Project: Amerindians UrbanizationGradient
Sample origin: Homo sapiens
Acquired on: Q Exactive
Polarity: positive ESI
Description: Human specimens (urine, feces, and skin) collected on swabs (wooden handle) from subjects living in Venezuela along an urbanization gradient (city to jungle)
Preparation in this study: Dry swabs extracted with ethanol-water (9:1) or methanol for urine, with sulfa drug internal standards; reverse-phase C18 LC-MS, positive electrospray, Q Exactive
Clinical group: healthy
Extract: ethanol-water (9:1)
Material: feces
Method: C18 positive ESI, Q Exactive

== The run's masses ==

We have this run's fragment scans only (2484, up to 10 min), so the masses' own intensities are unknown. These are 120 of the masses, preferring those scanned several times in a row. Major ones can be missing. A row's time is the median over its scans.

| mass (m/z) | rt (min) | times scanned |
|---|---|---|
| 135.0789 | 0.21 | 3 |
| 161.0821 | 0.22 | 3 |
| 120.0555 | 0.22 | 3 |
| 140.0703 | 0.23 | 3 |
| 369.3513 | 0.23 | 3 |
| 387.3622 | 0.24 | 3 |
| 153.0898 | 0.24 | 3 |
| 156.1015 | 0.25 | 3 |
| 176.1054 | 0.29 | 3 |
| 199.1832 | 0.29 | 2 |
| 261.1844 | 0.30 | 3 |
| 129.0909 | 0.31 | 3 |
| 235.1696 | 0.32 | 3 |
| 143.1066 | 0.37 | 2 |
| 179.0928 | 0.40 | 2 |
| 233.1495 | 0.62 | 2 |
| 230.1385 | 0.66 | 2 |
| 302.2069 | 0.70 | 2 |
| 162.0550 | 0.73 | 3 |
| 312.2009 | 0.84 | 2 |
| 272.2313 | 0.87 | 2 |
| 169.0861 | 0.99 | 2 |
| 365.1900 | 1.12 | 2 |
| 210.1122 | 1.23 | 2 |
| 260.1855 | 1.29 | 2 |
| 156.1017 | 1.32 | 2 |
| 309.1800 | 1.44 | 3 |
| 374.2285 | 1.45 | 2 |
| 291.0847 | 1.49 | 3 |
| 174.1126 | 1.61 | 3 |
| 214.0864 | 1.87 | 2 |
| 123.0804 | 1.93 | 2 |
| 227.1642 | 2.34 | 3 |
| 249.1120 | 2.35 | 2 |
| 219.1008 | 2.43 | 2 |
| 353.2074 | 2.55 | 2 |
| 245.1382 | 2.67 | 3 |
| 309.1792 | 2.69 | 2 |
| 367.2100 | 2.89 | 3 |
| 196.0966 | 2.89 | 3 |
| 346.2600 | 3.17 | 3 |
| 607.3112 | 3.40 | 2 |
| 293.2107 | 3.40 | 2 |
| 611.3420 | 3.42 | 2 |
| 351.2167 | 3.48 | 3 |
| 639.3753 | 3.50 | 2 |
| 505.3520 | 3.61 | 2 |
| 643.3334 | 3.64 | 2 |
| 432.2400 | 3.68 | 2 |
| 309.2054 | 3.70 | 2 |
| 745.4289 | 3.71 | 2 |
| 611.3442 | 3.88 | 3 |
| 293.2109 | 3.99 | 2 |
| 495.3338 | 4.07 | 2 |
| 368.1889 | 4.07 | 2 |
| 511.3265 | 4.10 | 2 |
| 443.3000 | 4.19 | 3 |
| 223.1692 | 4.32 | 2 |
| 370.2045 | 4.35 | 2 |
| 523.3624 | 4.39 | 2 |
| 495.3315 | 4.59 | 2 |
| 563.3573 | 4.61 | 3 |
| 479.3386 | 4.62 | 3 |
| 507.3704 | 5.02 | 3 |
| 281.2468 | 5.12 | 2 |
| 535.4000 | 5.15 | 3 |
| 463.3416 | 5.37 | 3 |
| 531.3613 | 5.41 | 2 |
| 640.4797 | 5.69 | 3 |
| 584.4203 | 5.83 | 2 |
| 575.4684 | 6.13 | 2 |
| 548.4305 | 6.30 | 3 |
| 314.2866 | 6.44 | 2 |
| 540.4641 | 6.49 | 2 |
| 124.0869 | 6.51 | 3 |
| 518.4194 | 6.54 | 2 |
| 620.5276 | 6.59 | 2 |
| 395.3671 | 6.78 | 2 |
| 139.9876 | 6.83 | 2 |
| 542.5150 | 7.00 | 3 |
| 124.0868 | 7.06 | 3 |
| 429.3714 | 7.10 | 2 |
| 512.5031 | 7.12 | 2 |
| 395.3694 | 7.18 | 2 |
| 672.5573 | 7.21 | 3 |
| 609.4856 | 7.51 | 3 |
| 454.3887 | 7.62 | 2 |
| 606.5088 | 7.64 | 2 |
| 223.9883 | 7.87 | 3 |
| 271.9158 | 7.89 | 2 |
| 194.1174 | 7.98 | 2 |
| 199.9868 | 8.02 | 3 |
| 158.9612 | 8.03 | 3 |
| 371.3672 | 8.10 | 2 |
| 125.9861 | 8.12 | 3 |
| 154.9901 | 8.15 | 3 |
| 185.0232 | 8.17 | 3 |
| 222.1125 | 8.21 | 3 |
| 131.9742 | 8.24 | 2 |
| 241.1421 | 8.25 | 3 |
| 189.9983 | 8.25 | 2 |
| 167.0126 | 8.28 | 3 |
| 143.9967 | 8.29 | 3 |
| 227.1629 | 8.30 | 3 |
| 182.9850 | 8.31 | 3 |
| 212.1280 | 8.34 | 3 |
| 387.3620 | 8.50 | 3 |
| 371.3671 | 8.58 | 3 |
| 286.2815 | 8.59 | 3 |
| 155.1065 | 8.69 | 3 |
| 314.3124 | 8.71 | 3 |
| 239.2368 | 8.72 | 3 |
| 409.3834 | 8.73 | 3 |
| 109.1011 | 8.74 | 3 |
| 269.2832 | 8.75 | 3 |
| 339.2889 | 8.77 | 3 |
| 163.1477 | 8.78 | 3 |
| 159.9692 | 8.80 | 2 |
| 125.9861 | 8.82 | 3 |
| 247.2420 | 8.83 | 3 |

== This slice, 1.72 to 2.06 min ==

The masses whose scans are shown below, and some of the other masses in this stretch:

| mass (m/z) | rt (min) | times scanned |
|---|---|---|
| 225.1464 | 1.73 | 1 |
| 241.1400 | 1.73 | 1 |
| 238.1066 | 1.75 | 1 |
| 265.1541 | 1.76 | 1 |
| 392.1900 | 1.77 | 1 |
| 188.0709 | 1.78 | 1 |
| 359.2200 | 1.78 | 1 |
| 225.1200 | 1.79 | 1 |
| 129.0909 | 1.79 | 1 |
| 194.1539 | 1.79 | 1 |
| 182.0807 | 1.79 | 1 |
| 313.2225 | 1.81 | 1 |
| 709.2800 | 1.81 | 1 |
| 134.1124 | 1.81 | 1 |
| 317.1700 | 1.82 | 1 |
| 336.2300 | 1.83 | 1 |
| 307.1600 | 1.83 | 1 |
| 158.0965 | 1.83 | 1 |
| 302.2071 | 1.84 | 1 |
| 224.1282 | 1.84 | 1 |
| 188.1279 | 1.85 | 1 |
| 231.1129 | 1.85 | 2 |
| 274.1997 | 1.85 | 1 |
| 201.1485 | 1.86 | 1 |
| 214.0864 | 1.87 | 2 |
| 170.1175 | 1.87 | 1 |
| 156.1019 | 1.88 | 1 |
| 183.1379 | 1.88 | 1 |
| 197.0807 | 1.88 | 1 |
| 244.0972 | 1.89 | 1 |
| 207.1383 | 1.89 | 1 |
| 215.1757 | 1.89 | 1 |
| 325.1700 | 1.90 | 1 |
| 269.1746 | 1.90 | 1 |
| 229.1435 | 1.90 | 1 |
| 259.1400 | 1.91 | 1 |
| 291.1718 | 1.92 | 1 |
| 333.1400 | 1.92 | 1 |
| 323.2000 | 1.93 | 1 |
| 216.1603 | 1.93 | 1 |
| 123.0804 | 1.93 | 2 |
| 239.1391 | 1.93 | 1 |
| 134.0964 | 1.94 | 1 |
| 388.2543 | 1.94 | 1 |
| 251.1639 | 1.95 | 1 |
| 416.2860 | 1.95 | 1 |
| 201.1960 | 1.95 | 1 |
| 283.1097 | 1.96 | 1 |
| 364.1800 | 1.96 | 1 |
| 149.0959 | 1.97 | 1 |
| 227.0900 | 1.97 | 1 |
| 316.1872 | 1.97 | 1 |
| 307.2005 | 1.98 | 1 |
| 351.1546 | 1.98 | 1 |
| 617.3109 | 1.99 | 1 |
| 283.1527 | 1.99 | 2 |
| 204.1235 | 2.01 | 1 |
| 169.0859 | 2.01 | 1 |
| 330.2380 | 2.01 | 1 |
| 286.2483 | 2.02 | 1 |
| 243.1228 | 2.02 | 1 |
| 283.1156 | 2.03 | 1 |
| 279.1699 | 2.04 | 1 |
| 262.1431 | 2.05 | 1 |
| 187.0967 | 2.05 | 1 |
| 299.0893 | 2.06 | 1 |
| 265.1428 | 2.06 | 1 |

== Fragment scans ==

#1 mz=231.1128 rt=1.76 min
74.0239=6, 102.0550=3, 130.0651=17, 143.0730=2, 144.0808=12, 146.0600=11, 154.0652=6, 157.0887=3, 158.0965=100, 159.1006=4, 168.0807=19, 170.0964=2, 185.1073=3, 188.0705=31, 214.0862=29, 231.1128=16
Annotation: [M+H]+ of Tetrahydroharman-3-carboxylic acid (C13H14N2O2); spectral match. c1cccc2c3c([nH]c12)C(C)NC(C(=O)O)C3. Compound class: Alkaloids and derivatives > Harmala alkaloids.
Fragment ions: 231.1128 C13H15N2O2+ precursor | 214.0862 C13H12NO2+ (NH3 lost) | 188.0705 C11H10NO2+ (C2H5N lost) | 185.1073 C12H13N2+ (CH2O2 lost) | 170.0964 C12H12N+ (CH3NO2 lost) | 168.0807 C12H10N+ (CH5NO2 lost) | 158.0965 C11H12N+ (C2H3NO2 lost) | 154.0652 C11H8N+ (C2H7NO2 lost) | 146.0600 C9H8NO+ (C4H7NO lost) | 144.0808 C10H10N+ (C3H5NO2 lost) | 130.0651 C9H8N+ indolylmethyl (quinolinium) | 102.0550 C4H8NO2+ | 74.0239 C2H4NO2+

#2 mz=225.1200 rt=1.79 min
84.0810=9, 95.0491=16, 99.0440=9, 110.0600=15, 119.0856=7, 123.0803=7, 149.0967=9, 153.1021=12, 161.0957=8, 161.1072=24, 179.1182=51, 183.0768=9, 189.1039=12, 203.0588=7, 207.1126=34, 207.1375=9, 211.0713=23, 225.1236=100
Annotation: Small ions: 84.0810 C5H10N+. Often a marker: 84.0810 (lysine or pipecolate immonium); isomers are possible.

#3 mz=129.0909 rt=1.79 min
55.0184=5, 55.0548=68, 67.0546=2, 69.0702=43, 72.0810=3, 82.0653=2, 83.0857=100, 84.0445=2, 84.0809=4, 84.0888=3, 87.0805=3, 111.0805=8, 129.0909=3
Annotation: C7H13O2+; most likely C7H12O2 as [M+H]+. No structure assigned. (p = 0.94). Likely class: Lactones.
Ranked candidates for C7H12O2 [M+H]+: CCC1CCCC(=O)O1, p=0.04 | 4-butan-2-yloxetan-2-one, CCC(C)C1CC(=O)O1, p=0.04 | CC1CCC(=O)OC1C, p=0.04 | other, p=0.88
Fragment ions: 129.0909 C7H13O2+ precursor | 111.0805 C7H11O+ (H2O lost) | 83.0857 C6H11+ (CH2O2 lost) | 69.0702 C5H9+ (C2H4O2 lost) | 55.0548 C4H7+ (C3H6O2 lost) | 55.0184 C3H3O+ (C4H10O lost)

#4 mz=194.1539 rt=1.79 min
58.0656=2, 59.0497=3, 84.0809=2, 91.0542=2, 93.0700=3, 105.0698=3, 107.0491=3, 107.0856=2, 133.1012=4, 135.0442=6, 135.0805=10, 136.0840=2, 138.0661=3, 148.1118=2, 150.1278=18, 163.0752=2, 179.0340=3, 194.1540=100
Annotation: C12H20NO+; most likely C12H19NO as [M+H]+. No structure assigned. (p = 0.82).
Fragment ions: 194.1540 C12H20NO+ precursor | 150.1278 C10H16N+ (C2H4O lost) | 148.1118 C10H14N+ (C2H6O lost) | 135.0805 C9H11O+ (C3H9N lost) | 107.0856 C8H11+ (C4H9NO lost) | 107.0491 C7H7O+ (C5H13N lost) | 105.0698 C8H9+ (C4H11NO lost) | 93.0700 C7H9+ | 91.0542 C7H7+ | 84.0809 C5H10N+ | 59.0497 C3H7O+ | 58.0656 C3H8N+

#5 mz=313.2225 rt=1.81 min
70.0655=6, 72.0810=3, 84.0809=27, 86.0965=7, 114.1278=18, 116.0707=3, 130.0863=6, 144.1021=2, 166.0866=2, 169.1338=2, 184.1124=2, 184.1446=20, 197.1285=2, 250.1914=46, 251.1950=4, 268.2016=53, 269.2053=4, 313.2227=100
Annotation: Ion formula probably C15H29N4O3+. (p = 0.76).
Fragment ions: 313.2227 C15H29N4O3+ precursor | 268.2016 C14H26N3O2+ (CH3NO lost) | 250.1914 C14H24N3O+ (CH5NO2 lost) | 184.1446 C9H18N3O+ | 184.1124 C13H14N+ | 169.1338 C9H17N2O+ | 144.1021 C7H14NO2+ | 130.0863 C6H12NO2+ | 116.0707 C5H10NO2+ | 114.1278 C7H16N+ | 86.0965 C5H12N+ | 84.0809 C5H10N+ | 72.0810 C4H10N+ | 70.0655 C4H8N+

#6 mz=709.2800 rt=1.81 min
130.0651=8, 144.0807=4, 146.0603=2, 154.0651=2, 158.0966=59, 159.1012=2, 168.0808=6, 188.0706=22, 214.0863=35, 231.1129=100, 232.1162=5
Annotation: Small ions: 158.0966 C11H12N+, 130.0651 C9H8N+.

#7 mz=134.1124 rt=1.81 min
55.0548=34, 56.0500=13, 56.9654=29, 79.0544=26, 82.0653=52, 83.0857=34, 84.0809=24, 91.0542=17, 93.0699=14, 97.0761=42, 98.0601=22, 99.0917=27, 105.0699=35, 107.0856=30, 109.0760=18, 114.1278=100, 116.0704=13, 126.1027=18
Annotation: Unassigned.

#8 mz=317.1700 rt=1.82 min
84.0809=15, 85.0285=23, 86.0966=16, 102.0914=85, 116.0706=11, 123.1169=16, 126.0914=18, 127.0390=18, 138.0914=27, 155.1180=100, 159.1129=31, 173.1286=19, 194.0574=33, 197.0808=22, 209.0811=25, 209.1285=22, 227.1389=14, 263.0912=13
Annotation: Ion formula probably C14H25N2O6+. (p = 0.53).
Fragment ions: 227.1389 C11H19N2O3+ (C3H6O3 lost) | 209.1285 C11H17N2O2+ | 209.0811 C11H13O4+ | 197.0808 C10H13O4+ | 173.1286 C8H17N2O2+ | 159.1129 C7H15N2O2+ | 155.1180 C8H15N2O+ | 138.0914 C8H12NO+ | 127.0390 C6H7O3+ | 126.0914 C7H12NO+ | 123.1169 C9H15+ | 116.0706 C5H10NO2+ | 102.0914 C5H12NO+ | 86.0966 C5H12N+ | 85.0285 C4H5O2+ | 84.0809 C5H10N+

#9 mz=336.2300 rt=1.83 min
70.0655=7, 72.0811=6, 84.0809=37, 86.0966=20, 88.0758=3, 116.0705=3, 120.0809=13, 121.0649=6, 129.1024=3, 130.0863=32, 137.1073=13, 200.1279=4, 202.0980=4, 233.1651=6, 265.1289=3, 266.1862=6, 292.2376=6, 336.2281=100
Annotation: Ion formula probably C18H30N3O3+. This scan alone may not settle the call. (p = 0.58).
Ranked candidates for C18H29N3O3 [M+H]+: CC(=O)NCCCCNCCCNC(=O)CCc1ccc(O)cc1 (in silico), p=0.11 | other, p=0.89
Fragment ions: 336.2281 C18H30N3O3+ precursor | 292.2376 C17H30N3O+ (CO2 lost) | 266.1862 C14H24N3O2+ (C4H6O lost) | 233.1651 C14H21N2O+ | 202.0980 C13H14O2+• | 200.1279 C10H18NO3+ | 137.1073 C8H13N2+ | 130.0863 C6H12NO2+ | 129.1024 C6H13N2O+ | 121.0649 C8H9O+ | 120.0809 C8H10N+ | 116.0705 C5H10NO2+ | 88.0758 C4H10NO+ | 86.0966 C5H12N+ | 84.0809 C5H10N+ | 72.0811 C4H10N+ | 70.0655 C4H8N+

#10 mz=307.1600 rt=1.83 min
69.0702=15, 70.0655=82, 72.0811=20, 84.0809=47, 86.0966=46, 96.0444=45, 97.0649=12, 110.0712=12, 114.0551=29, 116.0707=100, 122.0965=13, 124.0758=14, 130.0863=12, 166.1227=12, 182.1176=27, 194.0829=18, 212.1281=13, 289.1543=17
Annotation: Small ions: 122.0965 C8H12N+, 116.0707 C5H10NO2+, 114.0551 C5H8NO2+, 86.0966 C5H12N+, 84.0809 C5H10N+, 72.0811 C4H10N+, 70.0655 C4H8N+, 69.0702 C5H9+. Often a marker: 86.0966 (leucine or isoleucine immonium), 84.0809 (lysine or pipecolate immonium), 70.0655 (proline immonium); isomers are possible.

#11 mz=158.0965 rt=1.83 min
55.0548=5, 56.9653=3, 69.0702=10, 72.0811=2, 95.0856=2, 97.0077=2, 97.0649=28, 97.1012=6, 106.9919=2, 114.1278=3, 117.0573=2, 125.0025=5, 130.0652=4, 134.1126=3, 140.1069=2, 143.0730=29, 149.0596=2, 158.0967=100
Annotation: Ion formula probably C11H12N+. This scan alone may not settle the call. (p = 0.88).
Fragment ions: 158.0967 C11H12N+ precursor | 143.0730 C10H9N+• | 130.0652 C9H8N+ (C2H4 lost) | 69.0702 C5H9+ (C6H3N lost) | 55.0548 C4H7+

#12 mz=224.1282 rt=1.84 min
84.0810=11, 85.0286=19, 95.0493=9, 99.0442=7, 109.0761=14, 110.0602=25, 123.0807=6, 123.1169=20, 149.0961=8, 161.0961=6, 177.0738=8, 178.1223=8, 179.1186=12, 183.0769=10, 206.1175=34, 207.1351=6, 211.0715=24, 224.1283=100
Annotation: The ion is C12H18NO3+. (p = 0.96).
Fragment ions: 224.1283 C12H18NO3+ precursor | 206.1175 C12H16NO2+ (H2O lost) | 178.1223 C11H16NO+ (CH2O2 lost) | 161.0961 C11H13O+ (CH5NO2 lost) | 149.0961 C10H13O+ (C2H5NO2 lost) | 123.1169 C9H15+ | 123.0807 C8H11O+ | 110.0602 C6H8NO+ | 99.0442 C5H7O2+ | 95.0493 C6H7O+ | 85.0286 C4H5O2+ | 84.0810 C5H10N+

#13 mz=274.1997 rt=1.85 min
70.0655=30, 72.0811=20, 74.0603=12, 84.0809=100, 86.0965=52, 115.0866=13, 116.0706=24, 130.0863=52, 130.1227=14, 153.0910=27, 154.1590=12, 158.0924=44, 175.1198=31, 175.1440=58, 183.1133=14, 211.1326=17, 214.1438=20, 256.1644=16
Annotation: Ion formula probably C14H28NO4+. This scan alone may not settle the call. (p = 0.65).
Fragment ions: 214.1438 C11H20NO3+ (C3H8O lost) | 211.1326 C12H19O3+ | 154.1590 C10H20N+ | 130.1227 C7H16NO+ | 130.0863 C6H12NO2+ | 116.0706 C5H10NO2+ | 86.0965 C5H12N+ | 84.0809 C5H10N+ | 74.0603 C3H8NO+ | 72.0811 C4H10N+ | 70.0655 C4H8N+

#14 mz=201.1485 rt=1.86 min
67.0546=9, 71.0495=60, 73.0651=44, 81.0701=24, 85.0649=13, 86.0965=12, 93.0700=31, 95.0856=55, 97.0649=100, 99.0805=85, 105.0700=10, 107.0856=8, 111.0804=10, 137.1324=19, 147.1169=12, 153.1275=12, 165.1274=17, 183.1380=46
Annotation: Mass differences fit H2O to 183.1380, 2 H2O to 165.1274, 3 H2O to 147.1169, CH2O2 + H2O to 137.1324. Small ions: 137.1324 C10H17+, 95.0856 C7H11+, 81.0701 C6H9+, 67.0546 C5H7+.

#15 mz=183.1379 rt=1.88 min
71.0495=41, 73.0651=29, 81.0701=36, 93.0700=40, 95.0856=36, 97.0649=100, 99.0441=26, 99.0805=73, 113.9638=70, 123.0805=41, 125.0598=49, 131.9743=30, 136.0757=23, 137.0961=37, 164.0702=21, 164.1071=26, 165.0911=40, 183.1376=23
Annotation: C11H19O2+; most likely C11H18O2 as [M+H]+. No structure assigned. (p = 0.73).
Fragment ions: 183.1376 C11H19O2+ precursor | 137.0961 C9H13O+ (C2H6O lost) | 125.0598 C7H9O2+ (C4H10 lost) | 123.0805 C8H11O+ (C3H8O lost) | 99.0805 C6H11O+ (C5H8O lost) | 99.0441 C5H7O2+ (C6H12 lost) | 97.0649 C6H9O+ (C5H10O lost) | 95.0856 C7H11+ (C4H8O2 lost) | 93.0700 C7H9+ (C4H10O2 lost) | 81.0701 C6H9+ | 73.0651 C4H9O+ | 71.0495 C4H7O+

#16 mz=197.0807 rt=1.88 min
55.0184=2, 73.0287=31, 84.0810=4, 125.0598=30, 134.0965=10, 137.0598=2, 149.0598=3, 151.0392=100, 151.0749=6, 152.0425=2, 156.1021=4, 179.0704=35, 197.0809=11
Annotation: The ion is C10H13O4+. (p = 1.00). Likely class: Organooxygen compounds.
Fragment ions: 197.0809 C10H13O4+ precursor | 179.0704 C10H11O3+ (H2O lost) | 151.0749 C9H11O2+ (CH2O2 lost) | 151.0392 C8H7O3+ (C2H6O lost) | 125.0598 C7H9O2+ (C3H4O2 lost) | 73.0287 C3H5O2+

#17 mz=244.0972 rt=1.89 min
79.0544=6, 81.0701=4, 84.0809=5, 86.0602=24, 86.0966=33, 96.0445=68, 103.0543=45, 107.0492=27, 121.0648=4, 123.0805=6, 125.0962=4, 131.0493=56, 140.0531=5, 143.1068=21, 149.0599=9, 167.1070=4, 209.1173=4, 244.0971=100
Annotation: Ion formula probably C14H14NO3+. (p = 0.67).
Ranked candidates for C14H14NO3 [M]+: 2-(3-hydroxypyridin-1-ium-1-yl)-3-phenylpropanoate, O=C(O)C(Cc1ccccc1)[n+]1cccc(O)c1, p=0.38 | other, p=0.62
Fragment ions: 244.0971 C14H14NO3+ precursor | 149.0599 C9H9O2+ (C5H5NO lost) | 131.0493 C9H7O+ | 123.0805 C8H11O+ | 121.0648 C8H9O+ | 107.0492 C7H7O+ | 103.0543 C8H7+ | 96.0445 C5H6NO+ | 86.0602 C4H8NO+ | 81.0701 C6H9+ | 79.0544 C6H7+

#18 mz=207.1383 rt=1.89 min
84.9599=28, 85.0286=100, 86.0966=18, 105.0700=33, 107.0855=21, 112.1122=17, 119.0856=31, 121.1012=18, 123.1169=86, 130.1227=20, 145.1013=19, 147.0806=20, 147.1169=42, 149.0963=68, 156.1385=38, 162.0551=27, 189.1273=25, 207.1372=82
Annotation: Mass differences fit H2O to 189.1273, C2H4O2 to 147.1169. Small ions: 147.1169 C11H15+, 145.1013 C11H13+, 123.1169 C9H15+, 119.0856 C9H11+, 112.1122 C7H14N+, 107.0855 C8H11+, 105.0700 C8H9+, 86.0966 C5H12N+, 85.0286 C4H5O2+. Often a marker: 86.0966 (leucine or isoleucine immonium); isomers are possible.

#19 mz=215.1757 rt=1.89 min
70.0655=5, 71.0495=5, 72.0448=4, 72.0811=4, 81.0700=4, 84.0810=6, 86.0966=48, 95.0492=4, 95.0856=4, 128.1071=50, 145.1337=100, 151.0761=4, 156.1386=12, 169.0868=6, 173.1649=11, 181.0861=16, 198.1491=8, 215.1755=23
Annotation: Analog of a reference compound (CCC(=O)NCCCCCNC(C)=O); mass difference +14.0157, +CH2. Formula C11H22N2O2, [M+H]+. Reads as one more CH2 (methylated form or homolog). The formula is firmer than the structure.
Fragment ions: 215.1755 C11H23N2O2+ precursor | 198.1491 C11H20NO2+ (NH3 lost) | 173.1649 C9H21N2O+ (C2H2O lost) | 156.1386 C9H18NO+ (C2H5NO lost) | 145.1337 C7H17N2O+ (C4H6O lost) | 128.1071 C7H14NO+ (C4H9NO lost) | 95.0492 C6H7O+ | 86.0966 C5H12N+ | 84.0810 C5H10N+ | 72.0811 C4H10N+ | 72.0448 C3H6NO+ | 71.0495 C4H7O+ | 70.0655 C4H8N+

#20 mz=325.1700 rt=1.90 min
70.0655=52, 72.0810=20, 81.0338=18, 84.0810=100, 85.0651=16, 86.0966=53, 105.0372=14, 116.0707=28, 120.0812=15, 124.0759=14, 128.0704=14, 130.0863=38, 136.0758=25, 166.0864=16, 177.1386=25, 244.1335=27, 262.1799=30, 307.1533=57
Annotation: Small ions: 120.0812 C8H10N+, 116.0707 C5H10NO2+, 86.0966 C5H12N+, 84.0810 C5H10N+, 72.0810 C4H10N+, 70.0655 C4H8N+. Often a marker: 86.0966 (leucine or isoleucine immonium), 84.0810 (lysine or pipecolate immonium), 70.0655 (proline immonium); isomers are possible.

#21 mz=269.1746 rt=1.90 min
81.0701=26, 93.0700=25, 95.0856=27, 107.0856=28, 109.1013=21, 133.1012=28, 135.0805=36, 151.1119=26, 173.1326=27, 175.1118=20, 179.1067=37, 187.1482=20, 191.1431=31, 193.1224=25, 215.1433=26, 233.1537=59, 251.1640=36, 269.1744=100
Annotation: Mass differences fit H2O to 251.1640, 2 H2O to 233.1537, 3 H2O to 215.1433. Small ions: 109.1013 C8H13+, 107.0856 C8H11+, 95.0856 C7H11+, 93.0700 C7H9+, 81.0701 C6H9+.

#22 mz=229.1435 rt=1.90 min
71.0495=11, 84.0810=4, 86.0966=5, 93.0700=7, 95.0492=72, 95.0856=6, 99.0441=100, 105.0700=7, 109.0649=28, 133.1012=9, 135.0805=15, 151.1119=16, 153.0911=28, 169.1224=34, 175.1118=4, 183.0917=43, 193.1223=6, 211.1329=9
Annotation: C12H21O4+; most likely C12H20O4 as [M+H]+. No structure assigned. (p = 0.94).
Fragment ions: 211.1329 C12H19O3+ (H2O lost) | 193.1223 C12H17O2+ (2 H2O lost) | 175.1118 C12H15O+ (3 H2O lost) | 169.1224 C10H17O2+ (C2H4O2 lost) | 153.0911 C9H13O2+ (C3H8O2 lost) | 151.1119 C10H15O+ (C2H6O3 lost) | 135.0805 C9H11O+ | 109.0649 C7H9O+ | 105.0700 C8H9+ | 99.0441 C5H7O2+ | 95.0856 C7H11+ | 95.0492 C6H7O+ | 93.0700 C7H9+ | 71.0495 C4H7O+

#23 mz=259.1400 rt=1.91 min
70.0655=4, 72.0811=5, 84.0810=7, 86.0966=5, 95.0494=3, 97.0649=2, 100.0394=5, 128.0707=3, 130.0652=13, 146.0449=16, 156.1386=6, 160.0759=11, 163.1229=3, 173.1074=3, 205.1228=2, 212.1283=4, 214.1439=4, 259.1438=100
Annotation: Elutes with scan 19, and the two masses fit one molecule, C11H22N2O2, as [M+H]+ there and [M+2Na-H]+ here. From this scan alone: Small ions: 100.0394 C4H6NO2+, 86.0966 C5H12N+, 84.0810 C5H10N+, 72.0811 C4H10N+, 70.0655 C4H8N+. Often a marker: 86.0966 (leucine or isoleucine immonium), 84.0810 (lysine or pipecolate immonium), 70.0655 (proline immonium); isomers are possible.

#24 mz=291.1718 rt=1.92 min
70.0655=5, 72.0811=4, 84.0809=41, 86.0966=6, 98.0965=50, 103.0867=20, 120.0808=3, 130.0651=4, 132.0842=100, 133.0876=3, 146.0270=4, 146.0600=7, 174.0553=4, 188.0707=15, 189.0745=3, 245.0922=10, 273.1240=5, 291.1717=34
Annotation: Ion formula probably C13H27N2O3S+. (p = 0.74).
Fragment ions: 291.1717 C13H27N2O3S+ precursor | 146.0600 C9H8NO+ | 146.0270 C5H8NO2S+ | 132.0842 C6H14NS+ | 130.0651 C9H8N+ | 103.0867 C4H11N2O+ | 98.0965 C6H12N+ | 86.0966 C5H12N+ | 84.0809 C5H10N+ | 72.0811 C4H10N+ | 70.0655 C4H8N+

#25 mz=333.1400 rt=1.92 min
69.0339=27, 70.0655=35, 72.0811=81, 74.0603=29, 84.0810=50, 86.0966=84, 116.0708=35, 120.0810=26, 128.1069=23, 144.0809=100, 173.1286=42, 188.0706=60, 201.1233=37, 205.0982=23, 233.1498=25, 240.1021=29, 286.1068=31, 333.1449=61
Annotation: Small ions: 144.0809 C10H10N+, 120.0810 C8H10N+, 116.0708 C5H10NO2+, 86.0966 C5H12N+, 84.0810 C5H10N+, 74.0603 C3H8NO+, 72.0811 C4H10N+, 70.0655 C4H8N+. Often a marker: 120.0810 (phenylalanine immonium), 86.0966 (leucine or isoleucine immonium), 84.0810 (lysine or pipecolate immonium); isomers are possible. Ranked ion formulas (unconfirmed): C12H21N4O7+, score 0.13.

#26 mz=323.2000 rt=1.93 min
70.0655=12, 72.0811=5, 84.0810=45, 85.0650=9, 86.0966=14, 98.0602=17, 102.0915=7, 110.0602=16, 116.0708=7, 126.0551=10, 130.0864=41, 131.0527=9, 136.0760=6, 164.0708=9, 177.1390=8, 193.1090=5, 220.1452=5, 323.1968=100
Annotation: Small ions: 116.0708 C5H10NO2+, 86.0966 C5H12N+, 84.0810 C5H10N+, 72.0811 C4H10N+, 70.0655 C4H8N+. Often a marker: 86.0966 (leucine or isoleucine immonium), 84.0810 (lysine or pipecolate immonium), 70.0655 (proline immonium); isomers are possible.

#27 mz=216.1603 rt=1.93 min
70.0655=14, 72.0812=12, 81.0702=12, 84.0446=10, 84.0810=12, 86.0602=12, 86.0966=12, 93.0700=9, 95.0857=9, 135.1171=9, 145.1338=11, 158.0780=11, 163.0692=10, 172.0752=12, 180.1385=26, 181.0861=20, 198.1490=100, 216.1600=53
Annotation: C11H22NO3+; most likely C11H21NO3 as [M+H]+. No structure assigned. (p = 0.87).
Fragment ions: 216.1600 C11H22NO3+ precursor | 198.1490 C11H20NO2+ (H2O lost) | 180.1385 C11H18NO+ (2 H2O lost) | 95.0857 C7H11+ | 93.0700 C7H9+ | 86.0966 C5H12N+ | 86.0602 C4H8NO+ | 84.0810 C5H10N+ | 84.0446 C4H6NO+ | 81.0702 C6H9+ | 72.0812 C4H10N+ | 70.0655 C4H8N+

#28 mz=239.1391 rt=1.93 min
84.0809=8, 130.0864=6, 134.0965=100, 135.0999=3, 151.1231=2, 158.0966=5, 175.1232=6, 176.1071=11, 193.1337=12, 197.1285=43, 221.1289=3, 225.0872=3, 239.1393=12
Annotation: C12H19N2O3+; most likely C12H18N2O3 as [M+H]+. No structure assigned. (p = 1.00).
Ranked candidates for C12H18N2O3 [M+H]+: CC(=O)NC(CCCCn1cccc1)C(=O)O (in silico), p=0.13 | CC(=O)c1cccn1CCCCC(N)C(=O)O (in silico), p=0.06 | other, p=0.81
Fragment ions: 239.1393 C12H19N2O3+ precursor | 197.1285 C10H17N2O2+ (C2H2O lost) | 193.1337 C11H17N2O+ (CH2O2 lost) | 176.1071 C11H14NO+ (CH5NO2 lost) | 175.1232 C11H15N2+ (CH2O2 + H2O lost) | 158.0966 C11H12N+ | 134.0965 C9H12N+ | 130.0864 C6H12NO2+ | 84.0809 C5H10N+

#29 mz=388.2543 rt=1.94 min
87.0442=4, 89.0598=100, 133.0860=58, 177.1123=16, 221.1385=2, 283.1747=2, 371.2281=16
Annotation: [M+NH4]+ of C16H34O9, probably Octaethylene glycol, OCCOCCOCCOCCOCCOCCOCCOCCO. (p = 0.75). Likely class: Organooxygen compounds.
Ranked candidates for C16H34O9 [M+NH4]+: Octaethylene glycol, OCCOCCOCCOCCOCCOCCOCCOCCO, p=0.75 | other, p=0.25
Fragment ions: 371.2281 C16H35O9+ (NH3 lost) | 177.1123 C8H17O4+ (*CCOCCOCCOCCO) | 89.0598 C4H9O2+ (*CCOCCO)

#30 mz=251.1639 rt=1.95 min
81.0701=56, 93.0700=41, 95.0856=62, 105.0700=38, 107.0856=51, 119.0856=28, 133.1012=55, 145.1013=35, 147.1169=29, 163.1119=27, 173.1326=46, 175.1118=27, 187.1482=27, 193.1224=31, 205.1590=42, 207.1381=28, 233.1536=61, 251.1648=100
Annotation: Mass differences fit H2O to 233.1536, CH2O2 to 205.1590, CH2O2 + H2O to 187.1482. Small ions: 173.1326 C13H17+, 147.1169 C11H15+, 145.1013 C11H13+, 119.0856 C9H11+, 107.0856 C8H11+, 105.0700 C8H9+, 95.0856 C7H11+, 93.0700 C7H9+, 81.0701 C6H9+.

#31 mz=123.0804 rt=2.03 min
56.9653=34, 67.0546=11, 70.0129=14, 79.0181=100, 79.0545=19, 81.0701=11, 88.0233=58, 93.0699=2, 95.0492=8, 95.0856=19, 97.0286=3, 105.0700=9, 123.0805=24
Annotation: C8H11O+; most likely C8H10O as [M+H]+. No structure assigned. (p = 0.97).
Fragment ions: 123.0805 C8H11O+ precursor | 105.0700 C8H9+ (H2O lost) | 95.0856 C7H11+ (CO lost) | 95.0492 C6H7O+ (C2H4 lost) | 81.0701 C6H9+ (C2H2O lost) | 79.0545 C6H7+ (C2H4O lost) | 79.0181 C5H3O+ (C3H8 lost) | 67.0546 C5H7+ (C3H4O lost)

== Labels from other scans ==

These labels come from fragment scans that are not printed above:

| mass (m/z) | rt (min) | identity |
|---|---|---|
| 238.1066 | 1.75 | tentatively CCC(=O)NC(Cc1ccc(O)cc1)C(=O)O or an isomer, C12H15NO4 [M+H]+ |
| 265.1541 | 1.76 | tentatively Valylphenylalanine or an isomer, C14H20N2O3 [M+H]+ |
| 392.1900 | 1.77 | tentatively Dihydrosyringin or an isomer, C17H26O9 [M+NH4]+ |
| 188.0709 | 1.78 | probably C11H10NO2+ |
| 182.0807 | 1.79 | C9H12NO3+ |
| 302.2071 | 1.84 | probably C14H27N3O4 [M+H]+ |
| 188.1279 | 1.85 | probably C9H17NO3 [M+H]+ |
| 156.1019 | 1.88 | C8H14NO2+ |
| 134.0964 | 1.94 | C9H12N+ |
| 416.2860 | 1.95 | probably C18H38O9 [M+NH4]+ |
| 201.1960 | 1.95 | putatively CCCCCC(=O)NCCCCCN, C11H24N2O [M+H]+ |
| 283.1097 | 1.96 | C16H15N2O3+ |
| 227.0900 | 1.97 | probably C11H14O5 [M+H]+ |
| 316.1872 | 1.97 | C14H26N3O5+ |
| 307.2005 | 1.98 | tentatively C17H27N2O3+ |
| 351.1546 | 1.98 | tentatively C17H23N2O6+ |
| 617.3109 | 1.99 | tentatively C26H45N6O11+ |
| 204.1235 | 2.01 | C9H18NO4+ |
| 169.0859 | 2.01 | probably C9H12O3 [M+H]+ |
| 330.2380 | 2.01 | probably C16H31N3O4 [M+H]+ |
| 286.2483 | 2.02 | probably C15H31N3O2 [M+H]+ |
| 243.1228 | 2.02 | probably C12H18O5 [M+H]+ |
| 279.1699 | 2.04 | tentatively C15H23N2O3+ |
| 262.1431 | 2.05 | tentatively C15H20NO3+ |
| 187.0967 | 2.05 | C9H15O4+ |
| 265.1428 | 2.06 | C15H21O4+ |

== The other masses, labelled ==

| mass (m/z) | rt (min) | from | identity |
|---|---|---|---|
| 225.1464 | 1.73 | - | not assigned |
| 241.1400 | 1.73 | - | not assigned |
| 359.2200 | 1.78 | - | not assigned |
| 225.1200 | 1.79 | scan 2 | not assigned |
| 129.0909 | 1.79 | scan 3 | probably C7H12O2 [M+H]+ |
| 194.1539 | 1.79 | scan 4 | probably C12H19NO [M+H]+ |
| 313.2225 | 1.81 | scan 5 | tentatively C15H29N4O3+ |
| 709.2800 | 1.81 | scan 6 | not assigned |
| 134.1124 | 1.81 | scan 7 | not assigned |
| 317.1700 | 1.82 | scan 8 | tentatively C14H25N2O6+ |
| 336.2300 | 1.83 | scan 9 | tentatively C18H30N3O3+ |
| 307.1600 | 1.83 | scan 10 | not assigned |
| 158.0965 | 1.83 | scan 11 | tentatively C11H12N+ |
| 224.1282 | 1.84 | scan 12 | C12H18NO3+ |
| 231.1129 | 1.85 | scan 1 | putatively Tetrahydroharman-3-carboxylic acid, C13H14N2O2 [M+H]+ |
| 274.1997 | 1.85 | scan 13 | tentatively C14H28NO4+ |
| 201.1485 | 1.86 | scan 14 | not assigned |
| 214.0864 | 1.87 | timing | probably [M+H-NH3]+ of the molecule that gives 231.1129 (putatively Tetrahydroharman-3-carboxylic acid) |
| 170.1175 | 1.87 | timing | probably [M+H-H2O]+ of the molecule that gives 188.1279 (C9H17NO3) |
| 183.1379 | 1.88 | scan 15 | probably C11H18O2 [M+H]+ |
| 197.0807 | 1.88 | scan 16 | C10H13O4+ |
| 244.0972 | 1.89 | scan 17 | tentatively C14H14NO3+ |
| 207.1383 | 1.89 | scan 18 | not assigned |
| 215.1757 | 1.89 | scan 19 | probably C11H22N2O2 [M+H]+ |
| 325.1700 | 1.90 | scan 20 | not assigned |
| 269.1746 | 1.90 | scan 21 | not assigned |
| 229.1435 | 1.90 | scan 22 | probably C12H20O4 [M+H]+ |
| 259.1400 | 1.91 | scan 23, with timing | probably [M+2Na-H]+ of the molecule that gives 215.1757 (C11H22N2O2) |
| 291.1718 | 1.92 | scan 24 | tentatively C13H27N2O3S+ |
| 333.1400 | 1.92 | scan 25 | not assigned |
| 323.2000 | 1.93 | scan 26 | not assigned |
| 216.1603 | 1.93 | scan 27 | probably C11H21NO3 [M+H]+ |
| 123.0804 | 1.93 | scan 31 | probably C8H10O [M+H]+ |
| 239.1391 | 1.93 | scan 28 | probably C12H18N2O3 [M+H]+ |
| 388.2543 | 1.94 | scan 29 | likely Octaethylene glycol, C16H34O9 [M+NH4]+, usually a lab contaminant |
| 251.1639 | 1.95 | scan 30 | not assigned |
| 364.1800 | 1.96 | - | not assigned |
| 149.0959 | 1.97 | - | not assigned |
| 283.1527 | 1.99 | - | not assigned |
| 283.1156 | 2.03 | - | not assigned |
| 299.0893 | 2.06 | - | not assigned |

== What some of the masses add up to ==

- At 1.85 min, 2 masses probably come from one molecule, C9H17NO3: 188.1279 [M+H]+ and 170.1175 [M+H-H2O]+.
- At 1.85 min, 2 masses probably come from one molecule, putatively Tetrahydroharman-3-carboxylic acid (C13H14N2O2): 231.1129 [M+H]+ and 214.0864 [M+H-NH3]+.
- At 1.89 min, 2 masses probably come from one molecule, C11H22N2O2: 215.1757 [M+H]+ and 259.1400 [M+2Na-H]+.